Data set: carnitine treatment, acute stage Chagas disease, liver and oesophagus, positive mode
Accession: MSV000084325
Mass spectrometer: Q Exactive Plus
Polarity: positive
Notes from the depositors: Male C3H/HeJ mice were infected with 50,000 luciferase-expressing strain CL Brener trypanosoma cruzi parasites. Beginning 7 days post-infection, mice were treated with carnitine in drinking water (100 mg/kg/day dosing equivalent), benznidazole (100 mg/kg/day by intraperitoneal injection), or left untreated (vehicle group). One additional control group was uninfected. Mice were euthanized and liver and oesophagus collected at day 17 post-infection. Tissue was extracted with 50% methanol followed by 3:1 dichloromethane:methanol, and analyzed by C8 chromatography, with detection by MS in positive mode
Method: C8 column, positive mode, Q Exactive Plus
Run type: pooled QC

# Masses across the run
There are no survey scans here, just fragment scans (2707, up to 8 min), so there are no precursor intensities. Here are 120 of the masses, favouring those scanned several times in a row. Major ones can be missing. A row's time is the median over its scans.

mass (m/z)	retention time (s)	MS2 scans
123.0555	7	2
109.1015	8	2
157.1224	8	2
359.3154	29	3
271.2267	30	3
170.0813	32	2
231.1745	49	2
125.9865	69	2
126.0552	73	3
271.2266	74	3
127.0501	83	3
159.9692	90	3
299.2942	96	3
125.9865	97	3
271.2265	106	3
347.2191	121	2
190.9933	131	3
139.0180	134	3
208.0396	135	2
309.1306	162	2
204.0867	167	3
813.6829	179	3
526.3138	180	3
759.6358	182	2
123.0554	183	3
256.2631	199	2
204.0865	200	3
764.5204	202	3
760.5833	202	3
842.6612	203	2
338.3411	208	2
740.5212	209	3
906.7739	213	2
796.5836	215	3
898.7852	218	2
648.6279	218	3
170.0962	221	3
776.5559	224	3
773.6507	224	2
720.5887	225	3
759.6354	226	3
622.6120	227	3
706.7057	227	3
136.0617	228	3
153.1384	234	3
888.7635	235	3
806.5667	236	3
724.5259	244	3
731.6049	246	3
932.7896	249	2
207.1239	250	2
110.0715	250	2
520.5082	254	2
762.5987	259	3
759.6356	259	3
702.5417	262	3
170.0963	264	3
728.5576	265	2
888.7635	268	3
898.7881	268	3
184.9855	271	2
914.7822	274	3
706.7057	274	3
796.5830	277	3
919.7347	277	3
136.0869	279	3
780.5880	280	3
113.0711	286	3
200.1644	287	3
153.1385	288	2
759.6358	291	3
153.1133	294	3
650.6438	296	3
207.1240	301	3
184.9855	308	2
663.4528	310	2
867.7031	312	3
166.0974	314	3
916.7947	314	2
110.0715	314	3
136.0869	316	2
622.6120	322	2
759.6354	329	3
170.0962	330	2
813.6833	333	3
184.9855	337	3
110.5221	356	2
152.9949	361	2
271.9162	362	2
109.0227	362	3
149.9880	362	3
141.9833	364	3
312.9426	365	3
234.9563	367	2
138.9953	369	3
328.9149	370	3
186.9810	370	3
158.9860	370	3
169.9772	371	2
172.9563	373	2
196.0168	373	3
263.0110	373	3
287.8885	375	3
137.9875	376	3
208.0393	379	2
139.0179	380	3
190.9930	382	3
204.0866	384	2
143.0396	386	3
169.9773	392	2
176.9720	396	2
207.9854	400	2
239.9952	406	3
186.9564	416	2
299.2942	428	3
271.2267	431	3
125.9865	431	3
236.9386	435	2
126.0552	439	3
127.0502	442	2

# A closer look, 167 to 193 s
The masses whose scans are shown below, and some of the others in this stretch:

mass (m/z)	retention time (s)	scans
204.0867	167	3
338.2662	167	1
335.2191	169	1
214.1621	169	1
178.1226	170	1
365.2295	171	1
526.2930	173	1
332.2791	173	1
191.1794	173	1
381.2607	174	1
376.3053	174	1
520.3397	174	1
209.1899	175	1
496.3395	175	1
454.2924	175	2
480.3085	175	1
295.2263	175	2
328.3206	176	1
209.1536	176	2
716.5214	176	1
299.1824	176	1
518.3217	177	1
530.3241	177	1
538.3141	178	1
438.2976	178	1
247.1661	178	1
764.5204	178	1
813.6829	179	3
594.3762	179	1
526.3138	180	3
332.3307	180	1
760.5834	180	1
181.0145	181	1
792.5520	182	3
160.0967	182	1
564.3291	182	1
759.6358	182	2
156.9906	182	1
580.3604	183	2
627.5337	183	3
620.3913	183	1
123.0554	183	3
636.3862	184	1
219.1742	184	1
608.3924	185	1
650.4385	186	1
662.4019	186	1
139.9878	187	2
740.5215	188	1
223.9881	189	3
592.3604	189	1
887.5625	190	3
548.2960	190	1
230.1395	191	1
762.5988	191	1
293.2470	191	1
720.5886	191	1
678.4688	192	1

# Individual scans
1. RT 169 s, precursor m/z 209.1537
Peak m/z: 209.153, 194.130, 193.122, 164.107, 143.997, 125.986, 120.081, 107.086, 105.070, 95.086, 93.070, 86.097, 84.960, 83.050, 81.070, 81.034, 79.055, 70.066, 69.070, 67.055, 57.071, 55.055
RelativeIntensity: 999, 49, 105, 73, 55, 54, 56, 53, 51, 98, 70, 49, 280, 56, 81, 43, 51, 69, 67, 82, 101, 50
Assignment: Fragments with one fitting formula: 95.086 C7H11+, 93.070 C7H9+, 81.070 C6H9+, 67.055 C5H7+, 57.071 C4H9+.

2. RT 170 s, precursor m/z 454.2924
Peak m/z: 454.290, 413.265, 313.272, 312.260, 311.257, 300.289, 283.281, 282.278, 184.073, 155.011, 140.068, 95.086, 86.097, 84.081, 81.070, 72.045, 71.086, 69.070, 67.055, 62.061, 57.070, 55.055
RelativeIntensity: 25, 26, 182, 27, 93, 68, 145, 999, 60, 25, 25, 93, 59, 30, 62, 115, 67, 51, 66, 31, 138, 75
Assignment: Fragment formulas: 95.086 C7H11+, 72.045 C3H6NO+, 57.070 C4H9+, 55.055 C4H7+. Ion formula C21H45NO7P+; adduct and structure open.

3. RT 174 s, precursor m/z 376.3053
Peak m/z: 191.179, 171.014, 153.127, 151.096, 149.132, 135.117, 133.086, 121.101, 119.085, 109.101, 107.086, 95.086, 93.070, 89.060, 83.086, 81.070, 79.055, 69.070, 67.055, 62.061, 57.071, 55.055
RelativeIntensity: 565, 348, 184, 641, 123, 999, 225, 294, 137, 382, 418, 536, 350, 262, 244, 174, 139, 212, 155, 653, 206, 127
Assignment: Fragment formulas: 191.179 C14H23+, 151.096 C6H15O4+, 135.117 C10H15+, 109.101 C8H13+, 107.086 C8H11+, 95.086 C7H11+. Ion formula C20H42NO5+; adduct and structure open.

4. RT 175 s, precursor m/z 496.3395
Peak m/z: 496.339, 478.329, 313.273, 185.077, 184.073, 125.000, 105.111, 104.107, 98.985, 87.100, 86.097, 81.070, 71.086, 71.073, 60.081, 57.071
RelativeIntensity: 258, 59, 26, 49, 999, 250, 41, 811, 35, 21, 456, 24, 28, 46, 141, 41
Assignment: Assigned product ions: 184.073 C5H15NO4P+, 104.107 C5H14NO+. [M+H]+ of LPC 16:0, C24H50NO7P (rule-based lipid annotation).

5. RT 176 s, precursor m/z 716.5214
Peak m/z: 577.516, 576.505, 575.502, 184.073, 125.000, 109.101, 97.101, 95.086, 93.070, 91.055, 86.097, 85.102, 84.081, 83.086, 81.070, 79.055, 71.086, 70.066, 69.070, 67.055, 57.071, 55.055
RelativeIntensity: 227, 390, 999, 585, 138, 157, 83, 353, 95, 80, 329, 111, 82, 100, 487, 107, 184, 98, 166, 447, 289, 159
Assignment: Peaks explained: 184.073 C5H15NO4P+, 81.070 C6H9+. Ion formula C39H75NO8P+; adduct and structure open. Class: Glycerophospholipids.

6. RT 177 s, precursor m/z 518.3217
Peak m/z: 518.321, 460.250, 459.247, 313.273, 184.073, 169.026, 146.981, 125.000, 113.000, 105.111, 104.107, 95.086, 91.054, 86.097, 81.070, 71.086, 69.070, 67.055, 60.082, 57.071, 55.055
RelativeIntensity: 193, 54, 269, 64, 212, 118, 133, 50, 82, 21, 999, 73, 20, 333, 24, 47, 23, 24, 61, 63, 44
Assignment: Elutes with scan 4, and the two masses fit one molecule, C24H50NO7P, as [M+H]+ there and [M+Na]+ here. Assigned ions: 146.981 C2H5NaO4P+, 104.107 C5H14NO+, 86.097 C5H12N+. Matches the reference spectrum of LPC 16:0: C24H50NO7P, ion [M+Na]+. Compound class: lysophosphatidylcholine.

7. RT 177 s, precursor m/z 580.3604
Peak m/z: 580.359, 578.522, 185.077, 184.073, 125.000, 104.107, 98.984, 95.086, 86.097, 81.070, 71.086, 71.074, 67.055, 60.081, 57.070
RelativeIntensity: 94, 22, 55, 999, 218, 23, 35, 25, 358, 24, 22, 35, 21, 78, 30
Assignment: Fragment formulas: 184.073 C5H15NO4P+, 125.000 C2H6O4P+, 86.097 C5H12N+, 60.081 C3H10N+. Likely formula C28H54NO9P ([M+H]+, ion C28H55NO9P+). Class: Glycerophospholipids.

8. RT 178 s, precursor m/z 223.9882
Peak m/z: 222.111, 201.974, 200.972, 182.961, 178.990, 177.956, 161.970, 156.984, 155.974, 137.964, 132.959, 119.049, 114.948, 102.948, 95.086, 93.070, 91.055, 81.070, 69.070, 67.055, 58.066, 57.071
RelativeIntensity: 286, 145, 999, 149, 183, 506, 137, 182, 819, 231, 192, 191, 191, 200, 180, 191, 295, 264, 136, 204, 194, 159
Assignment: Reads as inorganic or metal-containing ion. A better scan would help confirm this.

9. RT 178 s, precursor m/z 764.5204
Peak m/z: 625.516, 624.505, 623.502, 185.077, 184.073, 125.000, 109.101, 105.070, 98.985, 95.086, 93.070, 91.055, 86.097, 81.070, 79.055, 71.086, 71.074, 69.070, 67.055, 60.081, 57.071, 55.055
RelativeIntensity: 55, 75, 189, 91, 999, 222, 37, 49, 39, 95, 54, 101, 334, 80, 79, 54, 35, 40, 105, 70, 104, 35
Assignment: Assigned ions: 184.073 C5H15NO4P+, 125.000 C2H6O4P+, 86.097 C5H12N+. Best ion formula, uncertain: C43H75NO8P+. Class: Glycerophospholipids.

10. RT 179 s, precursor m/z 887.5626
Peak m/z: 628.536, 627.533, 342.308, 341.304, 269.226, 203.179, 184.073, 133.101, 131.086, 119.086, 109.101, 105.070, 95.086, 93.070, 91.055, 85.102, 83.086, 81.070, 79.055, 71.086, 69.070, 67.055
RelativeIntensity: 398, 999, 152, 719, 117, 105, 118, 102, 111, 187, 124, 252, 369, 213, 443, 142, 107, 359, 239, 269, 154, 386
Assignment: Fragment formulas: 95.086 C7H11+, 91.055 C7H7+, 67.055 C5H7+. Best ion formula, uncertain: C47H84O13P+.

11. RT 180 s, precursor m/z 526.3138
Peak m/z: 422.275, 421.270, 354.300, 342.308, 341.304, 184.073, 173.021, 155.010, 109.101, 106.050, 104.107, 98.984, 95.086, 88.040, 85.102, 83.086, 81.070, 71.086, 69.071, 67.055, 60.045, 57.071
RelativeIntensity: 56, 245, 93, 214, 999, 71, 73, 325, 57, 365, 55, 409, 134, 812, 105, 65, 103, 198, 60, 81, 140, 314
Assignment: Fragments: 155.010 C3H8O5P+, 106.050 C3H8NO3+, 98.984 H4O4P+, 88.040 C3H6NO2+. Ion formula C24H49NO9P+; adduct and structure open.

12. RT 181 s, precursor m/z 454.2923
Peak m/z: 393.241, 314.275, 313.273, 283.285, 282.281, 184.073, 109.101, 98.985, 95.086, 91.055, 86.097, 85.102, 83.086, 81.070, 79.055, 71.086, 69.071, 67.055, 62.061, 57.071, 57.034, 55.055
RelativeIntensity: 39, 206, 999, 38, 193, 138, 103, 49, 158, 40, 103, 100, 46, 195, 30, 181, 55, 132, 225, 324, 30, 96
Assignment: Assigned product ions: 81.070 C6H9+, 71.086 C5H11+, 62.061 C2H8NO+, 57.071 C4H9+. Ion formula C21H45NO7P+; adduct and structure open.

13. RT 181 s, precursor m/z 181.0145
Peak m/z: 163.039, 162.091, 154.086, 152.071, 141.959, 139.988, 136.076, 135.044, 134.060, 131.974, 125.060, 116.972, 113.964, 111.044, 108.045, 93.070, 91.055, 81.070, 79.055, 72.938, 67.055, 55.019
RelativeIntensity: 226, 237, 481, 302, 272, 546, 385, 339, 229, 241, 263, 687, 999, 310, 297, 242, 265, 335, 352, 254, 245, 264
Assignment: No annotation.

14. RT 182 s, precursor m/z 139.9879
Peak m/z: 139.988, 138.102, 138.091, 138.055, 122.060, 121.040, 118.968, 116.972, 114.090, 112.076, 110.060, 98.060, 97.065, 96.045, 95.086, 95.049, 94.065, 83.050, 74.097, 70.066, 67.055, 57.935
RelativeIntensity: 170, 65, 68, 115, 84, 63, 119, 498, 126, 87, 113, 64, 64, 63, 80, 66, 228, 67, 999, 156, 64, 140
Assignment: Reads as inorganic or metal-containing ion. A better scan would help confirm this.

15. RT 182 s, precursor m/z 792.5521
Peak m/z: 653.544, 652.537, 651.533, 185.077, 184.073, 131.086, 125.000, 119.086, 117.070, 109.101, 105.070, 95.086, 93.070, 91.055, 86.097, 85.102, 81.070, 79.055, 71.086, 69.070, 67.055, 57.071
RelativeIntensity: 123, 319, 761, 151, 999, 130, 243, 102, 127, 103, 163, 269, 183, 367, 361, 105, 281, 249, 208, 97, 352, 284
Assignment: Best ion formula, uncertain: C45H79NO8P+. Class: Glycerophospholipids.

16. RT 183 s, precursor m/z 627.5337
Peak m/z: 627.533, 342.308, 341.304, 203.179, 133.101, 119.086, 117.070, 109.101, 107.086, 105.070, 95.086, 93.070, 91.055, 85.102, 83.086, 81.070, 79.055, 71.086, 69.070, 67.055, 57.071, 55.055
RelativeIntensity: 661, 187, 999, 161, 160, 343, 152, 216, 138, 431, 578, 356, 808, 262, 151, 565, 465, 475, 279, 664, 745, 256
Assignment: Fragment formulas: 91.055 C7H7+, 57.071 C4H9+. Best ion formula, uncertain: C41H71O4+.

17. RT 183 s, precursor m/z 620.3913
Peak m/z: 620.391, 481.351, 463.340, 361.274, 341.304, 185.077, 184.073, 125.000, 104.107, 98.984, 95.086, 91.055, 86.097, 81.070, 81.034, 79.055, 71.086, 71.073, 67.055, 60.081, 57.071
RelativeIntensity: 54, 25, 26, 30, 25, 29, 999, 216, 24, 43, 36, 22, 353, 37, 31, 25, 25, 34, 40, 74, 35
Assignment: Fragments: 184.073 C5H15NO4P+, 125.000 C2H6O4P+, 86.097 C5H12N+, 60.081 C3H10N+. Ion formula C31H59NO9P+; adduct and structure open. Class: Glycerophospholipids.

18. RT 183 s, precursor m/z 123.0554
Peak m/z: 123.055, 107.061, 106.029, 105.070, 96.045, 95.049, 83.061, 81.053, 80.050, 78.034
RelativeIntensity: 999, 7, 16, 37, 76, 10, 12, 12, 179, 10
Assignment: Assigned product ions: 106.029 C6H4NO+, 96.045 C5H6NO+, 80.050 C5H6N+, 78.034 C5H4N+. Tentatively Nicotinamide, NC(=O)c1cccnc1 (C6H6N2O, [M+H]+). Class: Pyridines and derivatives.
Candidates for C6H6N2O [M+H]+, with the chance of each:
Nicotinamide, NC(=O)c1cccnc1, p=61%
none of these, p=39%

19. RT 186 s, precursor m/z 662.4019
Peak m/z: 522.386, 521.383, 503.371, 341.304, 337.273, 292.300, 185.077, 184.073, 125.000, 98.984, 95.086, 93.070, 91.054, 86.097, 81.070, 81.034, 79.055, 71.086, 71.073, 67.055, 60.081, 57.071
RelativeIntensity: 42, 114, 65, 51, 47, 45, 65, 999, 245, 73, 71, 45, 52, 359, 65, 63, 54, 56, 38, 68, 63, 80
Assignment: Fragment formulas: 184.073 C5H15NO4P+, 125.000 C2H6O4P+, 98.984 H4O4P+, 95.086 C7H11+, 86.097 C5H12N+, 57.071 C4H9+. Ion formula C33H61NO10P+; adduct and structure open.

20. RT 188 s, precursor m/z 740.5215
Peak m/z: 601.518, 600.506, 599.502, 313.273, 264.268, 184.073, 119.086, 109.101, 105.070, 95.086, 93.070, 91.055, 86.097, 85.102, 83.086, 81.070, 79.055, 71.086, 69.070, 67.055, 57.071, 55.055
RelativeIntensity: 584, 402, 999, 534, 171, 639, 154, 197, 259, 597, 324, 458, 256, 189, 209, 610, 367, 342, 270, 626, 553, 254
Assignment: Fragment formulas: 184.073 C5H15NO4P+, 67.055 C5H7+. Ion formula C41H75NO8P+; adduct and structure open. Class: Glycerophospholipids.

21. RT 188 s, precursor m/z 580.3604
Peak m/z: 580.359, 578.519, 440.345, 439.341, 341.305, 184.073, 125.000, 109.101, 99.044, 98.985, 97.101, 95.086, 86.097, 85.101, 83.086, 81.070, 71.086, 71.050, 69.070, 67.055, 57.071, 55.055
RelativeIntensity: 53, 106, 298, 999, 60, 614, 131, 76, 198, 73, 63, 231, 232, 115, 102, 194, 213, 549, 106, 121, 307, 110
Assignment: Assigned product ions: 184.073 C5H15NO4P+, 71.050 C4H7O+, 57.071 C4H9+. Ion formula C28H55NO9P+; adduct and structure open.

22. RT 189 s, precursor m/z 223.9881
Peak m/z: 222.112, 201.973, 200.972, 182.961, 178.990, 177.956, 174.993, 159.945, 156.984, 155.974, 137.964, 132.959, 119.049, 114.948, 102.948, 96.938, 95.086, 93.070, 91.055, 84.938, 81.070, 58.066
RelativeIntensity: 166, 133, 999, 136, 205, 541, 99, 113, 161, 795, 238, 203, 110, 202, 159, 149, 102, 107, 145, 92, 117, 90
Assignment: Reads as inorganic or metal-containing ion.

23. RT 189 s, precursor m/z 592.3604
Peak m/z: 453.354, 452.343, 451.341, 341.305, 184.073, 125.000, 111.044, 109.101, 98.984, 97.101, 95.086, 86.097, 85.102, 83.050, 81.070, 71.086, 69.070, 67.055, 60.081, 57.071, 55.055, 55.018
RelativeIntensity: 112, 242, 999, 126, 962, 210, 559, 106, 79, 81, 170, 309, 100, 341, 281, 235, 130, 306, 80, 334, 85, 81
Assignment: Fragment formulas: 451.341 C27H47O5+, 184.073 C5H15NO4P+. Ion formula C29H55NO9P+; adduct and structure open. Class: Glycerophospholipids.

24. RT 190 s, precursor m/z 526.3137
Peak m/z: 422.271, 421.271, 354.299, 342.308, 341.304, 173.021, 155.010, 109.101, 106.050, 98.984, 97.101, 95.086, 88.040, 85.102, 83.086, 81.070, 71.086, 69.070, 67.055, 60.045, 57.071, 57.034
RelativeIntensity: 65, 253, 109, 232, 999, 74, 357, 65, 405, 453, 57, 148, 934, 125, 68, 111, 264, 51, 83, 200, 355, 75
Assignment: Fragments: 98.984 H4O4P+, 88.040 C3H6NO2+. Ion formula C24H49NO9P+; adduct and structure open. Class: Glycerophospholipids.

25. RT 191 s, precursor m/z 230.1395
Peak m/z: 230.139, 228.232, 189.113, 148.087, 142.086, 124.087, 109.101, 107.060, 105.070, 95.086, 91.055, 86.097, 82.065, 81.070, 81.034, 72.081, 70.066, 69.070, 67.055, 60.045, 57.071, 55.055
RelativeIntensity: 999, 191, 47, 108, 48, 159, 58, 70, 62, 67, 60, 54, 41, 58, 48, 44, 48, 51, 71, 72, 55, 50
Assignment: Best ion formula, uncertain: C12H16N5+. A better scan would help confirm this.

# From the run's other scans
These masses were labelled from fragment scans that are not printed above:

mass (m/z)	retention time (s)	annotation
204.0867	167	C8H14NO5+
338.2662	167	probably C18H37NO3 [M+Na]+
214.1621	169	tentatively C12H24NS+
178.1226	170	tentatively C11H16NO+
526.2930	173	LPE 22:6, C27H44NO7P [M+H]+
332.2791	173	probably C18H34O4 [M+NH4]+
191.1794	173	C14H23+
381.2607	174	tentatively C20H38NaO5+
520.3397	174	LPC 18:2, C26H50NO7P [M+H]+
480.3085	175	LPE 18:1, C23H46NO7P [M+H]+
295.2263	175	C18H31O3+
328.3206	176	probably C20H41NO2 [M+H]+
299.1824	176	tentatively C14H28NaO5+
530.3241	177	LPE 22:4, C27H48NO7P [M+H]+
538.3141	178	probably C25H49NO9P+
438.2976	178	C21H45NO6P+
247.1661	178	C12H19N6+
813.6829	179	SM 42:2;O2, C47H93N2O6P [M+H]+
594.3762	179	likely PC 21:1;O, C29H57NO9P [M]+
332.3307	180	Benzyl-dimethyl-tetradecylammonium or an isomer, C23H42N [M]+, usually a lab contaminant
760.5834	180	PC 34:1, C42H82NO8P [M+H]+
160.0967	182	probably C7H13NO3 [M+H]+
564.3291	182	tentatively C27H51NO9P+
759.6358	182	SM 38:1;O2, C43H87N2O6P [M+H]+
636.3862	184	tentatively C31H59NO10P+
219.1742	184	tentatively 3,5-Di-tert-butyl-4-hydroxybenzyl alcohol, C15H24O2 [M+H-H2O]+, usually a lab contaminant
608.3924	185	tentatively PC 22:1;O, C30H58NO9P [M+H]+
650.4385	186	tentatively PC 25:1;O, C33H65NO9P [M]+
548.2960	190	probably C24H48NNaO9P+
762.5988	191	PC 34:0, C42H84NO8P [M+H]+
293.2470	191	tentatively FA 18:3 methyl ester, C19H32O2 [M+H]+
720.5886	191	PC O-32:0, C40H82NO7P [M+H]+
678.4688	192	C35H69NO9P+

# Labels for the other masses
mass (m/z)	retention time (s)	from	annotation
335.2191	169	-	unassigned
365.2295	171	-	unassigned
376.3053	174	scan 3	C20H42NO5+
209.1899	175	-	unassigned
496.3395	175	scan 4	LPC 16:0, C24H50NO7P [M+H]+
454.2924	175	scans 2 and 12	probably C21H45NO7P+
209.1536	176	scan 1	unassigned
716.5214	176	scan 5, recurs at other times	C39H75NO8P+ (perhaps background, or a peak's tail)
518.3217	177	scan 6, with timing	probably [M+Na]+ of the molecule that gives 496.3395 (LPC 16:0)
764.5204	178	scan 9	tentatively C43H75NO8P+
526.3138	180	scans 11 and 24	C24H49NO9P+
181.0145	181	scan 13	unassigned
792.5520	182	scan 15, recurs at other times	tentatively C45H79NO8P+ (perhaps background, or a peak's tail)
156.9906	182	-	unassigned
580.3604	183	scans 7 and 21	probably C28H54NO9P [M+H]+
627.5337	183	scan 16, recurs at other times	tentatively C41H71O4+ (perhaps background, or a peak's tail)
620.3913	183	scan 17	C31H59NO9P+
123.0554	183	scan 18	tentatively Nicotinamide, C6H6N2O [M+H]+
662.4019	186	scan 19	C33H61NO10P+
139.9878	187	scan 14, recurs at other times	probably an inorganic or metal-containing ion (perhaps background, or a peak's tail)
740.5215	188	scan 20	C41H75NO8P+
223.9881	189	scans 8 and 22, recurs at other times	probably an inorganic or metal-containing ion (perhaps background, or a peak's tail)
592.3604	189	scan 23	C29H55NO9P+
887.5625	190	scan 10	tentatively C47H84O13P+
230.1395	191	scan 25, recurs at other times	tentatively C12H16N5+ (perhaps background, or a peak's tail)

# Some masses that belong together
- At 175 s, 2 masses probably come from one molecule, LPC 16:0 (C24H50NO7P): 496.3395 [M+H]+ and 518.3217 [M+Na]+.